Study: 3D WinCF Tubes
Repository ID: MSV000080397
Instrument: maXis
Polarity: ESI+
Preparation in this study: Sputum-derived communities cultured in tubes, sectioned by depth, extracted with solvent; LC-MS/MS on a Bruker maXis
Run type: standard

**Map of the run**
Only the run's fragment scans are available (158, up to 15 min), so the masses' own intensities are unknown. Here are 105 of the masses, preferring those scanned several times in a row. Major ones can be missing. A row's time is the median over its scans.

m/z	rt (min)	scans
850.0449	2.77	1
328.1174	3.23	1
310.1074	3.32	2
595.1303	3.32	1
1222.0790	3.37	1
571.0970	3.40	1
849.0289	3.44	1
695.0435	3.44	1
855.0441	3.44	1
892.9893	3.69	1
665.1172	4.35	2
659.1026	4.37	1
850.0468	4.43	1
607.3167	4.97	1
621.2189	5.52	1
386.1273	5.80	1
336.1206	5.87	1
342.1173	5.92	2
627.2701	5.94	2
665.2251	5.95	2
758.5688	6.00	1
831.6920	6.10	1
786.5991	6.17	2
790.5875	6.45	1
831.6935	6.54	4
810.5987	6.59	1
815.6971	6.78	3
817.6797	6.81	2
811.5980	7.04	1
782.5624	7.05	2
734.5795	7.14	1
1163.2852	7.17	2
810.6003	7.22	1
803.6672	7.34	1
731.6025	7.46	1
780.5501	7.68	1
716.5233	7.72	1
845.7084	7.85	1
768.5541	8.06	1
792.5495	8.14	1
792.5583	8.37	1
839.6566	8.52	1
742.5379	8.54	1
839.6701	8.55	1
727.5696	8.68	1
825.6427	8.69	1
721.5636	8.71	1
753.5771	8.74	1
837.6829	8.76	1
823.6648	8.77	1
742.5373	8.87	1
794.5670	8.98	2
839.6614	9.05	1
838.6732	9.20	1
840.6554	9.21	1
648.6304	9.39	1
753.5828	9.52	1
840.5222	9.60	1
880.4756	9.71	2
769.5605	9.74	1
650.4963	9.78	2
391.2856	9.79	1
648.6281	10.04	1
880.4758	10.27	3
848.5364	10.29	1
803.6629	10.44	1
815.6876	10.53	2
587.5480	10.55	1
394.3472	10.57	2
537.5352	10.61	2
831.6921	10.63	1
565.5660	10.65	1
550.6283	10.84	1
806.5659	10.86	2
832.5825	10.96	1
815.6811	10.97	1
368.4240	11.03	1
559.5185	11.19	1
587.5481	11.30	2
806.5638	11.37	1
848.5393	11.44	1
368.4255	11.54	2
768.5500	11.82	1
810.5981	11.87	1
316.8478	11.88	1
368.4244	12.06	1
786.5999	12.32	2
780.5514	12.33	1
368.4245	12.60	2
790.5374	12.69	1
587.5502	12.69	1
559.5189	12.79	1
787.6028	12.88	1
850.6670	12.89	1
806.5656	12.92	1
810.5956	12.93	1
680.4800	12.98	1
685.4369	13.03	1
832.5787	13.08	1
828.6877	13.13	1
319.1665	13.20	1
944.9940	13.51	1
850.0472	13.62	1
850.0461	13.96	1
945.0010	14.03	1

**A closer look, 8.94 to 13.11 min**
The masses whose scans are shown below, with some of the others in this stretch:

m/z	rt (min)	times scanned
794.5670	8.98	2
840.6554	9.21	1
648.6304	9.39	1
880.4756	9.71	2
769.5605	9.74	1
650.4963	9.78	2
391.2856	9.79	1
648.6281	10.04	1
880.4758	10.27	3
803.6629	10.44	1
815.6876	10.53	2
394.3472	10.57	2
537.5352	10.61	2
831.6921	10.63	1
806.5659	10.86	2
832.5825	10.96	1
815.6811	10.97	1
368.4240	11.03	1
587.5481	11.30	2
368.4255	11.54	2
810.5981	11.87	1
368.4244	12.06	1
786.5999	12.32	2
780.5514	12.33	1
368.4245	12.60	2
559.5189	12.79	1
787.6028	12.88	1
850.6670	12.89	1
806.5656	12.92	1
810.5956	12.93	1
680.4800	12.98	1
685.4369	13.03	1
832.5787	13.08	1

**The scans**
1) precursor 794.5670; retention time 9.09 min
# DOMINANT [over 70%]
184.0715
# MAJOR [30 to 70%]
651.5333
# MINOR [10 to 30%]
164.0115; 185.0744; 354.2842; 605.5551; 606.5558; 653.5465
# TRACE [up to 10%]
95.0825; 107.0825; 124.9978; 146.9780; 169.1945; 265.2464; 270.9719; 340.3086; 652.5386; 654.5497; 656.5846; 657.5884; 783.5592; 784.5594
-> Best ion formula, uncertain: C45H81NO8P+. Confidence 0.74. Class: Glycerophospholipids.
Peaks: 169.1945 = C12H25+

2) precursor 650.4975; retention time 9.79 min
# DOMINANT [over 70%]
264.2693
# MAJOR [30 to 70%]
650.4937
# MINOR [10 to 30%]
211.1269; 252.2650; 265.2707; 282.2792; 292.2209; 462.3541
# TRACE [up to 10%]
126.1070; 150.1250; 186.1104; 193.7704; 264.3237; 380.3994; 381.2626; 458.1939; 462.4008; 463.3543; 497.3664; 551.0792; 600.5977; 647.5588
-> Best ion formula, uncertain: C36H69NNaO7+. This ion alone may not settle the call. Confidence 0.77.
Peaks: 650.4937 = C36H69NNaO7+ (precursor); 462.3541 = C26H49NNaO4+; 282.2792 = C18H36NO+; 264.2693 = C18H34N+; 150.1250 = C8H17NNa+

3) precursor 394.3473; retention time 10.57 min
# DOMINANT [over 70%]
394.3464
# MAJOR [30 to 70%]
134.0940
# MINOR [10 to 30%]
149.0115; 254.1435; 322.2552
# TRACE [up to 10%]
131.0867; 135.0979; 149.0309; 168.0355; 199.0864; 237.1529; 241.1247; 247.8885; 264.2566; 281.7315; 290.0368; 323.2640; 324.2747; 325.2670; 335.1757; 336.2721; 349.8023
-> Best ion formula, uncertain: C28H44N+. A better scan would help confirm this.

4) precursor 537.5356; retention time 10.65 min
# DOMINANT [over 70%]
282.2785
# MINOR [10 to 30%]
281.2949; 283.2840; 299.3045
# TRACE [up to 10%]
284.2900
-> Tentatively N-[2-(hexadecanoylamino)ethyl]hexadecanamide, CCCCCCCCCCCCCCCC(=O)NCCNC(=O)CCCCCCCCCCCCCCC or a related isomer (C34H68N2O2, [M+H]+). Confidence 0.64. Class: Fatty Acyls.
Peaks: 299.3045 = C18H39N2O+; 282.2785 = C18H36NO+; 281.2949 = C18H37N2+

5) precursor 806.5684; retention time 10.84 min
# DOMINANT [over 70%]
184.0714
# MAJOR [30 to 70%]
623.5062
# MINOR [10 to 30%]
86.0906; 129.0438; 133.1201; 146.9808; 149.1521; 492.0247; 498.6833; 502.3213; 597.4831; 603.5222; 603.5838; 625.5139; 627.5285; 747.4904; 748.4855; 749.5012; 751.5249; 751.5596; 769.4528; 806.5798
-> Likely the lipid PC 38:6 (C46H80NO8P, [M+H]+). Confidence 0.74.
Peaks: 751.5596 = C44H80O7P+ (loss of C2HNO); 751.5249 = C43H76O8P+ (loss of C3H5N); 748.4855 = C42H71NO8P+ (loss of C4H10); 747.4904 = C43H72O8P+ (loss of C3H9N); 623.5062 = C41H67O4+; 603.5838 = C44H75+

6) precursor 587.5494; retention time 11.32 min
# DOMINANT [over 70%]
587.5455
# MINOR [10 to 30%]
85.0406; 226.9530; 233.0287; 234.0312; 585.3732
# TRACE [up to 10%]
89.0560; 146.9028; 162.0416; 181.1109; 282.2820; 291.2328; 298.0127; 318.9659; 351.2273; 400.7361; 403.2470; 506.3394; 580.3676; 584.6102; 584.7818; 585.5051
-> Best ion formula, uncertain: C36H72N2NaO2+. This ion alone may not settle the call.

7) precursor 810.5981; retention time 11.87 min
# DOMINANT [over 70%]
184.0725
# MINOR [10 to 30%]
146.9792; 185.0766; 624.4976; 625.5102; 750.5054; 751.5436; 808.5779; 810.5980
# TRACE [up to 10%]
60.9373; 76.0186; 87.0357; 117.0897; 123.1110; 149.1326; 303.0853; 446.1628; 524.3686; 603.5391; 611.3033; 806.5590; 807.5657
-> Likely formula C46H84NO8P ([M+H]+, ion C46H85NO8P+). Confidence 0.97. Class: Glycerophospholipids.
Peaks: 810.5980 = C46H85NO8P+ (precursor); 625.5102 = C34H74O7P+; 624.4976 = C33H71NO7P+; 524.3686 = C26H55NO7P+; 149.1326 = C11H17+; 117.0897 = C6H13O2+

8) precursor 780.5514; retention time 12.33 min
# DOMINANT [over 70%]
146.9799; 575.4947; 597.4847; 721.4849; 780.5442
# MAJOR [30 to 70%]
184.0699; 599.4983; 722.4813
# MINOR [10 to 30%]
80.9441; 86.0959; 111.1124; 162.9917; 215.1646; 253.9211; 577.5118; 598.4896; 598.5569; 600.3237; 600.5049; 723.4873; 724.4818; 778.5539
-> Composition C42H80NNaO8P+; not identified further. Confidence 0.98. Class: Glycerophospholipids.
Peaks: 780.5442 = C42H80NNaO8P+ (precursor); 724.4818 = C38H72NNaO8P+ (loss of C4H8); 598.5569 = C40H72NO2+; 215.1646 = C12H23O3+; 86.0959 = C5H12N+

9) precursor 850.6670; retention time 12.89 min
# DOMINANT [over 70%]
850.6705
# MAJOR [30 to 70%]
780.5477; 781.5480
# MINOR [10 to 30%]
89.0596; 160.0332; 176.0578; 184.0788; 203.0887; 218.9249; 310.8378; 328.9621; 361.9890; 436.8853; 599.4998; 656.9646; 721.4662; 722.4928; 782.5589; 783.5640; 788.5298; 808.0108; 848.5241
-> Best ion formula, uncertain: C48H93NNaO9+. This ion alone may not settle the call. Much of the strong signal is not assigned to this ion.

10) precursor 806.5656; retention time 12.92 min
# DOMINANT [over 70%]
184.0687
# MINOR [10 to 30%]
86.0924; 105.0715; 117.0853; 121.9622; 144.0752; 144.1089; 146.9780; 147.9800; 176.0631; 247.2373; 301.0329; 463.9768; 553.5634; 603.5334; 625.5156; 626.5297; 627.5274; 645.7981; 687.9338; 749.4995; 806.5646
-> Best ion formula, uncertain: C46H81NO8P+.

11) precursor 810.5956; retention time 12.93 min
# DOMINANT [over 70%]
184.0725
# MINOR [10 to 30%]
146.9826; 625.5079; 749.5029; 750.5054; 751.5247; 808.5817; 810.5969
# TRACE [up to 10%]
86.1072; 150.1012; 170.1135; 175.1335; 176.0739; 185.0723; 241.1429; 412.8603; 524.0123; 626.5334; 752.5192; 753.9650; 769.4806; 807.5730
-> Likely the lipid PC 38:4 (C46H84NO8P, [M+H]+). Confidence 0.77.
Peaks: 810.5969 = C46H85NO8P+ (precursor); 752.5192 = C42H75NO8P+ (loss of C4H10); 751.5247 = C43H76O8P+ (loss of C3H9N); 241.1429 = C13H21O4+; 175.1335 = C9H19O3+; 146.9826 = C4H4O4P+

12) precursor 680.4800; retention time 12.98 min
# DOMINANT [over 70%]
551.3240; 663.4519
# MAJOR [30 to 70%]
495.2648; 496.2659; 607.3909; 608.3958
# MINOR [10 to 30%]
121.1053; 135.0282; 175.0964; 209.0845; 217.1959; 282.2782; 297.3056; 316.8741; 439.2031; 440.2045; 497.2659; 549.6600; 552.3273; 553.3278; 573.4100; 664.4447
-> Best ion formula, uncertain: C42H67NO4P+. Confidence 0.57.
Peaks: 664.4447 = C41H63NO4P+ (loss of CH4); 663.4519 = C42H64O4P+ (loss of NH3); 607.3909 = C38H56O4P+ (loss of C4H11N); 551.3240 = C34H48O4P+; 495.2648 = C30H40O4P+; 439.2031 = C26H32O4P+; 282.2782 = C18H36NO+; 217.1959 = C16H25+

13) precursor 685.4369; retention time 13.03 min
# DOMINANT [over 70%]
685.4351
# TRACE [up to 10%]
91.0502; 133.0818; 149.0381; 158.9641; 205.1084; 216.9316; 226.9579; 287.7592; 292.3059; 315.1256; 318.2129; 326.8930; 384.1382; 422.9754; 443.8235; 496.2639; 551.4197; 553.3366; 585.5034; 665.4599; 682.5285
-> Best ion formula, uncertain: C42H63NaO4P+. This ion alone may not settle the call.

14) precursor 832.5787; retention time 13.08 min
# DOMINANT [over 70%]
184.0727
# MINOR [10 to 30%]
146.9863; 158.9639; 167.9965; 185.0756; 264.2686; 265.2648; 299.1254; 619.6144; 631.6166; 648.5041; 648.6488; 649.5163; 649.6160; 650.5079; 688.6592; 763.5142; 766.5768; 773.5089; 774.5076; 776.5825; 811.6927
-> Best ion formula, uncertain: C46H84NNaO8P+. This ion alone may not settle the call. Confidence 0.68.
Peaks: 774.5076 = C42H74NNaO8P+ (loss of C4H10); 773.5089 = C43H75NaO8P+ (loss of C3H9N); 766.5768 = C44H81NO7P+ (loss of C2H3NaO); 649.6160 = C42H81O4+; 264.2686 = C18H34N+

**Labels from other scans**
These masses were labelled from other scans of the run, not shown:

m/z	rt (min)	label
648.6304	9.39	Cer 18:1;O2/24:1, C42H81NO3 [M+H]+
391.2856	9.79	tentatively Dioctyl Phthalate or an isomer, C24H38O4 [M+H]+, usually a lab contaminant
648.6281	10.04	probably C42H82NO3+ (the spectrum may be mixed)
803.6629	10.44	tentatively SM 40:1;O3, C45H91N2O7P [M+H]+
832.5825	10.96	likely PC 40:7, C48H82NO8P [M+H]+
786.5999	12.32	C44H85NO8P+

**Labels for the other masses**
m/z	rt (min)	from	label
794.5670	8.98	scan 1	tentatively C45H81NO8P+
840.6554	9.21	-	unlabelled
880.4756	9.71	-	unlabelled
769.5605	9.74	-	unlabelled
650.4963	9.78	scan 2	tentatively C36H69NNaO7+
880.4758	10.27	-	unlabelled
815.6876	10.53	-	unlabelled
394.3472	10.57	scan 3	tentatively C28H44N+
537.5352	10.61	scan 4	tentatively N-[2-(hexadecanoylamino)ethyl]hexadecanamide or an isomer, C34H68N2O2 [M+H]+, usually a lab contaminant
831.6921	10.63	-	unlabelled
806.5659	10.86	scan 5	likely PC 38:6, C46H80NO8P [M+H]+
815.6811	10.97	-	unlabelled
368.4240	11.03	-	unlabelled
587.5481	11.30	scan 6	tentatively C36H72N2NaO2+
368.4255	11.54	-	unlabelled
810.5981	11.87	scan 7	probably C46H84NO8P [M+H]+
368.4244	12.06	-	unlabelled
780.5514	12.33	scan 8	C42H80NNaO8P+
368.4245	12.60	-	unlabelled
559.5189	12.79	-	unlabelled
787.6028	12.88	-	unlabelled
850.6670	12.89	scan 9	tentatively C48H93NNaO9+ (the spectrum may be mixed)
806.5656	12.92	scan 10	tentatively C46H81NO8P+
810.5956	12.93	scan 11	likely PC 38:4, C46H84NO8P [M+H]+
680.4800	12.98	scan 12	tentatively C42H67NO4P+
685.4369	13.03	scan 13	tentatively C42H63NaO4P+
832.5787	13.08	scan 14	tentatively C46H84NNaO8P+